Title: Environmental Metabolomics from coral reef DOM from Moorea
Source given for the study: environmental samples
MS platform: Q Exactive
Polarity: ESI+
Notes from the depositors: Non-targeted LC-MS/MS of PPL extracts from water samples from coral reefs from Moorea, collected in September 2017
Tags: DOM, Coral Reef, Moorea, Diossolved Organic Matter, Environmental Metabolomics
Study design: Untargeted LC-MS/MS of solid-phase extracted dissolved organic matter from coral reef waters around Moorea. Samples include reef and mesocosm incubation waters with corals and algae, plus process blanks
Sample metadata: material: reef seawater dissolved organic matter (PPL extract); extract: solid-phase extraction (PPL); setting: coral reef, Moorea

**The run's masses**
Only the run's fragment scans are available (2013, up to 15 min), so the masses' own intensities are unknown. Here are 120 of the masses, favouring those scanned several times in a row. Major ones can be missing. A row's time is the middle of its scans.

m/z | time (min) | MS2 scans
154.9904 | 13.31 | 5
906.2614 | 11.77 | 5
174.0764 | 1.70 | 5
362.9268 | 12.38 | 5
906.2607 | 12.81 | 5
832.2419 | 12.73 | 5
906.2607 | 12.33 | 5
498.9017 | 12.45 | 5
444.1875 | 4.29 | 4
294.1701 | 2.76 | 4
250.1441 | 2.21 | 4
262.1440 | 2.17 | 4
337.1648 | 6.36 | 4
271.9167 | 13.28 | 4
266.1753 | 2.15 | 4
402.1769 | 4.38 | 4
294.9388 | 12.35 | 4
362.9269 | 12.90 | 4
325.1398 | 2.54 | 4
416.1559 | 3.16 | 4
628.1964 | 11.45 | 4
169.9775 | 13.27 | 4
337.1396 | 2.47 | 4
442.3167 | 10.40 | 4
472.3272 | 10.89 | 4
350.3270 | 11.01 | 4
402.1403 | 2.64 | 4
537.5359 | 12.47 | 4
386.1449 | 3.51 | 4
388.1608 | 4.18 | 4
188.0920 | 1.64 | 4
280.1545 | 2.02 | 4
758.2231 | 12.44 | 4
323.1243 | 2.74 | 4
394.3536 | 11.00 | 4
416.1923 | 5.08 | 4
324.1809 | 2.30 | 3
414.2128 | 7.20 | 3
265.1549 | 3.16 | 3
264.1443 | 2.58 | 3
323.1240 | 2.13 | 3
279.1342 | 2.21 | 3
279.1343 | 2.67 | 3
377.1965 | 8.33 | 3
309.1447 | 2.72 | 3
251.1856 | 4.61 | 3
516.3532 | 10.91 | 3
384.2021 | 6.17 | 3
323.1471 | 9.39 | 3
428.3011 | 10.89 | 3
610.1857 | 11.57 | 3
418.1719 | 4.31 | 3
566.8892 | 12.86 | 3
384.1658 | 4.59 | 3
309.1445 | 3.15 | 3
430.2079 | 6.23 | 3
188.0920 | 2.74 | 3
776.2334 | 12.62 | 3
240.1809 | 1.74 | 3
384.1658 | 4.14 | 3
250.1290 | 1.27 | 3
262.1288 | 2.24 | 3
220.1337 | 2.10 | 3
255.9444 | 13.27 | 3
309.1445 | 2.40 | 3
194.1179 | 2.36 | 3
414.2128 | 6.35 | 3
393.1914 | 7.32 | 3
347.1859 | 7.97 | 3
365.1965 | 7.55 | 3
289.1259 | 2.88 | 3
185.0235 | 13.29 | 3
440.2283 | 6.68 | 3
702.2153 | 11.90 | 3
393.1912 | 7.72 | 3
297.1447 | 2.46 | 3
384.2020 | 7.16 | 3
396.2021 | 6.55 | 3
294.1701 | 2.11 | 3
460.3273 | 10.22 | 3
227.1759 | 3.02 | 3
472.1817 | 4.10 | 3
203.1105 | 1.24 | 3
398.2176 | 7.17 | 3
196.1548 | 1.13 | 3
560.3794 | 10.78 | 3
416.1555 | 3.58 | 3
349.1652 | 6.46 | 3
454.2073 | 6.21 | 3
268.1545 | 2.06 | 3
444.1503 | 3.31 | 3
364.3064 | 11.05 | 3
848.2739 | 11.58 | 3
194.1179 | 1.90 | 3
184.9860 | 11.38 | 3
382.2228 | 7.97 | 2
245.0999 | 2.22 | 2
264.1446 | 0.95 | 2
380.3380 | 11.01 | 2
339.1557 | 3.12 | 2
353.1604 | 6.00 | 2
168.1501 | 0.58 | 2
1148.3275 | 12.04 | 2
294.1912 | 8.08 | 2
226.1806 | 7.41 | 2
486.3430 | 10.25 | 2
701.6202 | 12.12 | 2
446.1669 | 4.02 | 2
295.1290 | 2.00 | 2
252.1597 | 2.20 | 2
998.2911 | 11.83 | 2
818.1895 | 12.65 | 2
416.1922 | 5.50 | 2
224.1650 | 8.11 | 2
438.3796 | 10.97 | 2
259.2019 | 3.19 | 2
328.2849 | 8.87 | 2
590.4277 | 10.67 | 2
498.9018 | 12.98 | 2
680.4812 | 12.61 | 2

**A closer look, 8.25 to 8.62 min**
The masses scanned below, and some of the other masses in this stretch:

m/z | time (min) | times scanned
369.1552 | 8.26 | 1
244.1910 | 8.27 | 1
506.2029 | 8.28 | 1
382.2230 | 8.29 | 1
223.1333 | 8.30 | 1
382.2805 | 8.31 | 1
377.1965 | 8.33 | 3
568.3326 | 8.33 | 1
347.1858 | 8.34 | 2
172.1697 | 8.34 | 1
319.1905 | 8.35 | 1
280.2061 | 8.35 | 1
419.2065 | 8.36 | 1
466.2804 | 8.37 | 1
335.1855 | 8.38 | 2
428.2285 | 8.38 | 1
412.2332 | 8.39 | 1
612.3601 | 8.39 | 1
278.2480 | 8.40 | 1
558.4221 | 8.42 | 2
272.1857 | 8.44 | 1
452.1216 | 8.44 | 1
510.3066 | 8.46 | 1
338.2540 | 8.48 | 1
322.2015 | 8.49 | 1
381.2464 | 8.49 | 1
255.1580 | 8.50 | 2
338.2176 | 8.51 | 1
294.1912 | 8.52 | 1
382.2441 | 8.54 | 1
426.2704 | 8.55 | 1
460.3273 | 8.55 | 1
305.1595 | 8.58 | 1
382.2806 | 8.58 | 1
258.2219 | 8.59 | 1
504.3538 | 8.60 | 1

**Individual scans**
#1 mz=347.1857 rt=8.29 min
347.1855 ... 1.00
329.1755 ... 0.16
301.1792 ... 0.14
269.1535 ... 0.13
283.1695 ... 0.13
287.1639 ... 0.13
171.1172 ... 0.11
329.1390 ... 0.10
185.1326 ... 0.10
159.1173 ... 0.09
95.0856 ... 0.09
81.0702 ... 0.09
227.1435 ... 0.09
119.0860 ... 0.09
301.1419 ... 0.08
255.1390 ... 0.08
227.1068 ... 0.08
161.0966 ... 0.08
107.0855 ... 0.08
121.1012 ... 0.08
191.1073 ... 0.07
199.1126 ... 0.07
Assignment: Fragment formulas: 329.1755 C20H25O4+, 301.1792 C19H25O3+, 287.1639 C18H23O3+, 283.1695 C19H23O2+, 269.1535 C18H21O2+, 171.1172 C13H15+. Ion formula C20H27O5+; adduct and structure open. Confidence 1.00.

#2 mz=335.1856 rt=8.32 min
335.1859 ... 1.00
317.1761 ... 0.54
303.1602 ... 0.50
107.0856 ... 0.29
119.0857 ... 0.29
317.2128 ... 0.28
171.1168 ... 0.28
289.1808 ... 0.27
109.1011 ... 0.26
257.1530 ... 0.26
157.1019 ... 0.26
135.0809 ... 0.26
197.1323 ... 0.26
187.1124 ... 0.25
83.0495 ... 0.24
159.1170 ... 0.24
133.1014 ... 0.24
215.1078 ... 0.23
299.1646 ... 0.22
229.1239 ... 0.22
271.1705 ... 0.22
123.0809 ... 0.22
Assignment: Fragments: 317.1761 C19H25O4+, 303.1602 C18H23O4+, 119.0857 C9H11+, 107.0856 C8H11+. Ion formula C19H27O5+; adduct and structure open. Confidence 1.00.

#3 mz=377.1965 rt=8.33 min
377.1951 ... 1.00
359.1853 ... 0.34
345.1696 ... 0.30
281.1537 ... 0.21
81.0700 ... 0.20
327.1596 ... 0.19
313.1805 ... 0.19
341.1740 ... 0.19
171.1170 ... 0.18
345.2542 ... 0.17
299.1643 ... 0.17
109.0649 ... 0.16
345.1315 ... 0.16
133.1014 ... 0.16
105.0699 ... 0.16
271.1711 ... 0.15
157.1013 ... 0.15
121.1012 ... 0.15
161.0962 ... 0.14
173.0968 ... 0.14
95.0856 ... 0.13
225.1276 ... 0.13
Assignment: Fragment formulas: 359.1853 C21H27O5+, 345.1696 C20H25O5+, 281.1537 C19H21O2+, 81.0700 C6H9+. Ion formula C21H29O6+; adduct and structure open. Confidence 1.00.

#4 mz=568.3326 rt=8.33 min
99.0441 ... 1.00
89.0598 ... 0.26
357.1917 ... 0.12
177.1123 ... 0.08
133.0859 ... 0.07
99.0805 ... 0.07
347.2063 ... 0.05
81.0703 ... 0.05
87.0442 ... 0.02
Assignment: Fragment formulas: 347.2063 C17H31O7+, 177.1123 C8H17O4+, 133.0859 C6H13O3+, 99.0805 C6H11O+, 99.0441 C5H7O2+, 89.0598 C4H9O2+. Likely formula C26H46O12 ([M+NH4]+, ion C26H50NO12+). Confidence 0.98.

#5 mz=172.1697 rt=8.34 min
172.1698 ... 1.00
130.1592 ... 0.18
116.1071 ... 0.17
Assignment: Precursor loses C2H2O to 130.1592, C4H8 to 116.1071. Fragments: 130.1592 C8H20N+, 116.1071 C6H14NO+. Likely formula C10H21NO ([M+H]+, ion C10H22NO+). Confidence 0.99.
Ranked candidates for C10H21NO [M+H]+: N,N-Dibutylacetamide, CCCCN(CCCC)C(C)=O 39%; something else 61%

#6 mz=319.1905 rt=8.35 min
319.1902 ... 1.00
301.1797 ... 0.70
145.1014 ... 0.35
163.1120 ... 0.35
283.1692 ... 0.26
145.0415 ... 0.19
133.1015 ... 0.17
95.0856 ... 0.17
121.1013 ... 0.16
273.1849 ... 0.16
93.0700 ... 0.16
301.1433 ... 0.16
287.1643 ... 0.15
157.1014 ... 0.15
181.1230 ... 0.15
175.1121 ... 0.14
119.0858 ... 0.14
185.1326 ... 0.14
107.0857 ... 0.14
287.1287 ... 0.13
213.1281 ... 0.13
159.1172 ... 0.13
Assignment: Assigned ions: 301.1797 C19H25O3+, 145.1014 C11H13+. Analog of parthenolide (C=C1C(=O)OC2C1CCC(C)=CCCC1(C)OC21); mass difference +70.0419, +C4H6O. So [M+H]+ of C19H26O4. Treat the relationship as a lead only.

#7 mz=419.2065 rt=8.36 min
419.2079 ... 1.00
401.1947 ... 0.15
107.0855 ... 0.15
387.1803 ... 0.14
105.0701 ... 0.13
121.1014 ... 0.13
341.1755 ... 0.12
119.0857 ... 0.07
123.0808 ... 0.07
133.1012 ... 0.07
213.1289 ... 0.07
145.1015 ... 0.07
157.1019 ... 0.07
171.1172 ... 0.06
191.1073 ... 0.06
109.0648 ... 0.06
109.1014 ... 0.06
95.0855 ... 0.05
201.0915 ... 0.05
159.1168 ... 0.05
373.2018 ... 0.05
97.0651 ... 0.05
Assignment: Precursor loses H2O to 401.1947, CH4O to 387.1803, CH2O2 to 373.2018. Fragment formulas: 387.1803 C22H27O6+, 107.0855 C8H11+. Ion formula C23H31O7+; adduct and structure open. Confidence 0.99.

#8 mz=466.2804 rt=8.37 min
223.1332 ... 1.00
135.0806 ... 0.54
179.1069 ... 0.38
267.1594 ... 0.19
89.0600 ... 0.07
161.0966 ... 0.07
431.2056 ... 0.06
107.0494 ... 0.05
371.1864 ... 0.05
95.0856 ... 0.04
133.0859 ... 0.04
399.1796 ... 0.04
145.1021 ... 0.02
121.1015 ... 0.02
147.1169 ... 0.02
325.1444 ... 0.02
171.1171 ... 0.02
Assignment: Fragment formulas: 223.1332 C13H19O3+, 135.0806 C9H11O+. Likely formula C25H36O7 ([M+NH4]+, ion C25H40NO7+). Confidence 0.96.
Ranked candidates for C25H36O7 [M+NH4]+: CC(C)(c1ccc(OCCOCCO)cc1)c1ccc(OCCOCCOCCO)cc1 (in silico) 21%; something else 79%

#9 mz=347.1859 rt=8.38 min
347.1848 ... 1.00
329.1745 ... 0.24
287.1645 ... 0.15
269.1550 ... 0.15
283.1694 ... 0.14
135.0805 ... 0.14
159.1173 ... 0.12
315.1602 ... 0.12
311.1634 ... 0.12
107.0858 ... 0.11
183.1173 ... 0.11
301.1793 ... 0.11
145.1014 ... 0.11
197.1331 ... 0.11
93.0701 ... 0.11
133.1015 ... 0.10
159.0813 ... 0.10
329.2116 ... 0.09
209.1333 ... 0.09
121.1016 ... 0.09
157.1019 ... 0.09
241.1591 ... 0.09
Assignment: Peaks explained: 329.1745 C20H25O4+, 287.1645 C18H23O3+, 283.1694 C19H23O2+, 269.1550 C18H21O2+, 159.1173 C12H15+, 135.0805 C9H11O+. Ion formula C20H27O5+; adduct and structure open. Confidence 0.99.

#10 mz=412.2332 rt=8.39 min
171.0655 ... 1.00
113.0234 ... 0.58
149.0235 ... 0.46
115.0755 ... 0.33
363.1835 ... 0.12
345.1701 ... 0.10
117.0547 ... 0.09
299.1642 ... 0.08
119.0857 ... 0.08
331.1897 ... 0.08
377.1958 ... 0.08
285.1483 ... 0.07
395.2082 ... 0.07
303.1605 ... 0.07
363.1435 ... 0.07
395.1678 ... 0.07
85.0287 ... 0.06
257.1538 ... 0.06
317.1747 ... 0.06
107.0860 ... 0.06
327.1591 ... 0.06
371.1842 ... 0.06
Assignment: Assigned product ions: 171.0655 C8H11O4+, 113.0234 C5H5O3+. Likely formula C21H30O7 ([M+NH4]+, ion C21H34NO7+). Confidence 0.93.

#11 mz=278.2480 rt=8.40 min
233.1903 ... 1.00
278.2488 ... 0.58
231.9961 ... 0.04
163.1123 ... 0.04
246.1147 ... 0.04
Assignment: Precursor loses C2H7N to 233.1903. Tentative composition C18H32NO+. This scan alone may not settle the call. Confidence 0.75.

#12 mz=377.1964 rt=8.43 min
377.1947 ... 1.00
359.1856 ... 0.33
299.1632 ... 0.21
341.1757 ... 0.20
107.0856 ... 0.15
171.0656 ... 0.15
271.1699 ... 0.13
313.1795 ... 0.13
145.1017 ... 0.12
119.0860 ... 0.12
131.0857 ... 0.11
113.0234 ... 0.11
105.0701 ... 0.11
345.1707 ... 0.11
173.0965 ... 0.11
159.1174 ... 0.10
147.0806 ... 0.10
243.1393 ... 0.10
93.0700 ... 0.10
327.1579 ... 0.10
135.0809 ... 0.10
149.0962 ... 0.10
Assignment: Assigned product ions: 359.1856 C21H27O5+, 341.1757 C21H25O4+, 313.1795 C20H25O3+, 271.1699 C18H23O2+, 171.0656 C8H11O4+, 107.0856 C8H11+. Likely formula C21H28O6 ([M+H]+, ion C21H29O6+). Confidence 0.91.

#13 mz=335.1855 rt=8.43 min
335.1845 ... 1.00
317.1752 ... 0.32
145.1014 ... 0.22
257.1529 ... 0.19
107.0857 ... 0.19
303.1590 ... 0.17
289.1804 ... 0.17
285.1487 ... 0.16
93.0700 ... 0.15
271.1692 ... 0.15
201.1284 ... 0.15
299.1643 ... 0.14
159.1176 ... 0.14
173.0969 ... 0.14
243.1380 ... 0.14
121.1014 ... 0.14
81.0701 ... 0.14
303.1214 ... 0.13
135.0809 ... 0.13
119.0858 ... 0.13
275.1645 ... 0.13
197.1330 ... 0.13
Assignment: Assigned ions: 317.1752 C19H25O4+, 145.1014 C11H13+. Ion formula C19H27O5+; adduct and structure open. Confidence 1.00.

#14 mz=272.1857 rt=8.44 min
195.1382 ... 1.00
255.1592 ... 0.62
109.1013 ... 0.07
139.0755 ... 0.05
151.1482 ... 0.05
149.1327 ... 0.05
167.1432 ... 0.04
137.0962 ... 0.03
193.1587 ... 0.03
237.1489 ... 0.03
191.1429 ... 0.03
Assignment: Peaks explained: 255.1592 C14H23O4+, 195.1382 C12H19O2+, 109.1013 C8H13+. Ion formula C14H26NO4+; adduct and structure open. Confidence 1.00.

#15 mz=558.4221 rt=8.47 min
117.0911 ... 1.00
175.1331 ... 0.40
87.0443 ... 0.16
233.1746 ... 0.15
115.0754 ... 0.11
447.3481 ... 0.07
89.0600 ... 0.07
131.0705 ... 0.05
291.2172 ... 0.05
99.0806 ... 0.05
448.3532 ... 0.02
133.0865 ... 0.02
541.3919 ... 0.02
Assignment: Assigned ions: 233.1746 C12H25O4+, 175.1331 C9H19O3+, 117.0911 C6H13O2+, 87.0443 C4H7O2+. [M+NH4]+ of C27H56O10; best candidate, uncertain: PPG (9), CC(O)COC(C)COC(C)COC(C)COC(C)COC(C)COC(C)COC(C)COC(C)CO. Confidence 0.66.
Ranked candidates for C27H56O10 [M+NH4]+: PPG (9), CC(O)COC(C)COC(C)COC(C)COC(C)COC(C)COC(C)COC(C)COC(C)CO 66%; something else 34%

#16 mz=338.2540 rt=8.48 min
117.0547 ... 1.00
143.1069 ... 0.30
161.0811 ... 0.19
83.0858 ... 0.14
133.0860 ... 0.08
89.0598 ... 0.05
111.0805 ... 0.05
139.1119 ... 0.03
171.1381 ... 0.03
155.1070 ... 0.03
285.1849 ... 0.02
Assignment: Fragments: 161.0811 C7H13O4+, 143.1069 C8H15O2+, 133.0860 C6H13O3+, 117.0547 C5H9O3+, 89.0598 C4H9O2+, 83.0858 C6H11+. Likely formula C16H32O6 ([M+NH4]+, ion C16H36NO6+). Confidence 0.85.

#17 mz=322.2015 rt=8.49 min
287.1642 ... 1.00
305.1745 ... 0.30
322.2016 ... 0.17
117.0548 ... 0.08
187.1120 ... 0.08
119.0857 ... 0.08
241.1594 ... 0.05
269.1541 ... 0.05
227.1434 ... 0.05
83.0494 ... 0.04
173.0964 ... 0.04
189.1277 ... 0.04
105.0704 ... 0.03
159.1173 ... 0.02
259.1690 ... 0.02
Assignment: Fragments: 305.1745 C18H25O4+, 287.1642 C18H23O3+, 187.1120 C13H15O+, 117.0548 C5H9O3+. Likely formula C18H24O4 ([M+NH4]+, ion C18H28NO4+). Confidence 0.99.
Ranked candidates for C18H24O4 [M+NH4]+: CC1=CC(=O)C(C)(CCC(=O)O)C2C3CC4CC12CC4(C)O3 14%; CC(C=CC1(O)C(C)=C(C2CC2)C(=O)CC1(C)C)=CC(=O)O 13%; C=CCC1=C(C)C(O)(C=CC(C)=CC(=O)O)C(C)(C)CC1=O 6%; CC12CCC34CC3(CC(=O)O)C(=O)CCC4C1(C)CCC2=O 6%; something else 61%

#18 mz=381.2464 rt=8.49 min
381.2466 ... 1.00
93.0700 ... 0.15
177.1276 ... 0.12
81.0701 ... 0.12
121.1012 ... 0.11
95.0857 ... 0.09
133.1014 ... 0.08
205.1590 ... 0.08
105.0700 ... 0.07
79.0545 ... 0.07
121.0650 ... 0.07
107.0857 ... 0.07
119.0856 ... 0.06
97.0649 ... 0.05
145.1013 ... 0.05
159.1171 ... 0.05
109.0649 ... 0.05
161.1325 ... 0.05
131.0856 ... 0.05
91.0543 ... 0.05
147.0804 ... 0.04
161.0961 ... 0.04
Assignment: Formula candidates: C22H37O3S+, score 0.54. If C22H37O3S+: fragments: 177.1276 C12H17O+, 133.1014 C10H13+, 121.1012 C9H13+, 95.0857 C7H11+, 93.0700 C7H9+, 81.0701 C6H9+. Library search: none.

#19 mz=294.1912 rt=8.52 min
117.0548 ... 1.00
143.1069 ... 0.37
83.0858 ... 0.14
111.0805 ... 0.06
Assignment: Assigned ions: 143.1069 C8H15O2+, 117.0548 C5H9O3+, 111.0805 C7H11O+, 83.0858 C6H11+. Likely formula C13H24O6 ([M+NH4]+, ion C13H28NO6+). Confidence 0.84.

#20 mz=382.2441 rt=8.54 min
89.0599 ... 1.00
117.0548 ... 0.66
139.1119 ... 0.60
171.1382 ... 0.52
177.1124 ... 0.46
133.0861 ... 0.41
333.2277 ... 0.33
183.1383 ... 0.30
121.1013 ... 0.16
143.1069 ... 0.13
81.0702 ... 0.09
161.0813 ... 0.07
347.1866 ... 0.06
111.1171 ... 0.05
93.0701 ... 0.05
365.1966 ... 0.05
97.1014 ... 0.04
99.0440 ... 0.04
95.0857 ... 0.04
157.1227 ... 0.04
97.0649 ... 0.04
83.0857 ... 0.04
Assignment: Likely formula C17H32O8 ([M+NH4]+, ion C17H36NO8+). This scan alone may not settle the call. Confidence 0.87.

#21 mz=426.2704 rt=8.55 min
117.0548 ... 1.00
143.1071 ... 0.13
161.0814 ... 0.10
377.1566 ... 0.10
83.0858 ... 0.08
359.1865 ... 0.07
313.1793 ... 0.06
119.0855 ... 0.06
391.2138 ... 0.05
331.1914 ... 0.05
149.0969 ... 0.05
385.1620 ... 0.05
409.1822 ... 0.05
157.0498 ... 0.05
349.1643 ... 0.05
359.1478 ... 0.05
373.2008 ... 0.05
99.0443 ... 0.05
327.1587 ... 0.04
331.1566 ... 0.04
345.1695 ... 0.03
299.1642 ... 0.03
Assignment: Fragment formulas: 143.1071 C8H15O2+, 117.0548 C5H9O3+. Likely formula C19H36O9 ([M+NH4]+, ion C19H40NO9+). Confidence 0.84.

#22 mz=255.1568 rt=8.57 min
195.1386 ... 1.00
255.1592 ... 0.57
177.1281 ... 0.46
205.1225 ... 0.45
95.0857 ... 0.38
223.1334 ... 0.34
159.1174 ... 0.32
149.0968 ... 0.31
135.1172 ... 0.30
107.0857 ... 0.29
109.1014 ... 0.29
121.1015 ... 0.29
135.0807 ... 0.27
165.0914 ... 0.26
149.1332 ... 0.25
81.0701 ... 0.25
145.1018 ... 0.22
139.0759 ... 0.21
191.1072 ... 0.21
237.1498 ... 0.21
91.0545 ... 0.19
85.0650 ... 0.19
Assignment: Likely formula C12H24O4 ([M+Na]+, ion C12H24NaO4+). This scan alone may not settle the call. Confidence 0.83.

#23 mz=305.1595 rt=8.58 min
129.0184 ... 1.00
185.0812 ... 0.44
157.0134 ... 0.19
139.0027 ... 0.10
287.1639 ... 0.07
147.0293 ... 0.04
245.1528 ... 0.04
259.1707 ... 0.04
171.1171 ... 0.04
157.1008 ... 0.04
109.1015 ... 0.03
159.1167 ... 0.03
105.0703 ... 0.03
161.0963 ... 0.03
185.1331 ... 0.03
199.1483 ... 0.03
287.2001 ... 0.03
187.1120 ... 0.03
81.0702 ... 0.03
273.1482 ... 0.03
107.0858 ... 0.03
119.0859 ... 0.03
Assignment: Assigned product ions: 185.0812 C9H13O4+, 129.0184 C5H5O4+. Tentatively 1,3-Dibutyl citrate, CCCCOC(=O)CC(O)(CC(=O)OCCCC)C(=O)O or a related isomer (C14H24O7, [M+H]+). Confidence 0.51.

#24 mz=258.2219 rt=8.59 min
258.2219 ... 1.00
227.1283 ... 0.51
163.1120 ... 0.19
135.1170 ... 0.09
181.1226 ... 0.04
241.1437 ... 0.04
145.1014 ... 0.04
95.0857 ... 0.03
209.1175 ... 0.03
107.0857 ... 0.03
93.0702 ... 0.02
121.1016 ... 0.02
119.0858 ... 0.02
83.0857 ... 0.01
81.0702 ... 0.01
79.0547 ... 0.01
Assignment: By mass alone: 145.1014 C11H13+, 135.1170 C10H15+, 107.0857 C8H11+, 95.0857 C7H11+. Formula: undetermined. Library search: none.

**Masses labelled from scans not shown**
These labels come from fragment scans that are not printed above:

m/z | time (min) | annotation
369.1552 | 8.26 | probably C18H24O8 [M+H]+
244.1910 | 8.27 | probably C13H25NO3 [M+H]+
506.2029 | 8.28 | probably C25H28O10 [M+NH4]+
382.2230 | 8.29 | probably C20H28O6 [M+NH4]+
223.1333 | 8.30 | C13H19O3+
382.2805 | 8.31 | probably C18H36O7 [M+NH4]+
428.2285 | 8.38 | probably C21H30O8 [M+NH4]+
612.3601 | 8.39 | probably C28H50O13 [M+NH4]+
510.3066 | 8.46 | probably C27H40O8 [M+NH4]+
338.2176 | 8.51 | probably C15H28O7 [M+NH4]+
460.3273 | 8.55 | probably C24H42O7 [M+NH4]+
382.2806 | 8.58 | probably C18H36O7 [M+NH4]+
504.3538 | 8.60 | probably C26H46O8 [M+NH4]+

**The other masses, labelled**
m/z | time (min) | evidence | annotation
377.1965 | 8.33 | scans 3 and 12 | probably C21H28O6 [M+H]+
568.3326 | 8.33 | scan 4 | probably C26H46O12 [M+NH4]+
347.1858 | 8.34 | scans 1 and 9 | C20H27O5+
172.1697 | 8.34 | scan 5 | probably C10H21NO [M+H]+
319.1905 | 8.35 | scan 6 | probably C19H26O4 [M+H]+
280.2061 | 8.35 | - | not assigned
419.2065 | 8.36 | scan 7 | C23H31O7+
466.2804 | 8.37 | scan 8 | probably C25H36O7 [M+NH4]+
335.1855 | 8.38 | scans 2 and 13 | C19H27O5+
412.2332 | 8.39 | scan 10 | probably C21H30O7 [M+NH4]+
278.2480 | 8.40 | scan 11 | tentatively C18H32NO+
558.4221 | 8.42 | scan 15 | tentatively PPG (9), C27H56O10 [M+NH4]+, usually a lab contaminant
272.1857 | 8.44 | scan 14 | C14H26NO4+
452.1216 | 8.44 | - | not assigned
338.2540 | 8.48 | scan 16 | probably C16H32O6 [M+NH4]+
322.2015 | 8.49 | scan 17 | probably C18H24O4 [M+NH4]+
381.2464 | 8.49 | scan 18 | not assigned
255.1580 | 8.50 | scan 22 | probably C12H24O4 [M+Na]+
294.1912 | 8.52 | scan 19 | probably C13H24O6 [M+NH4]+
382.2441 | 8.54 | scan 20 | probably C17H32O8 [M+NH4]+
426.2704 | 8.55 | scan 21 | probably C19H36O9 [M+NH4]+
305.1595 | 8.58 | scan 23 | tentatively 1,3-Dibutyl citrate or an isomer, C14H24O7 [M+H]+, usually a lab contaminant
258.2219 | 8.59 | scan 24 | not assigned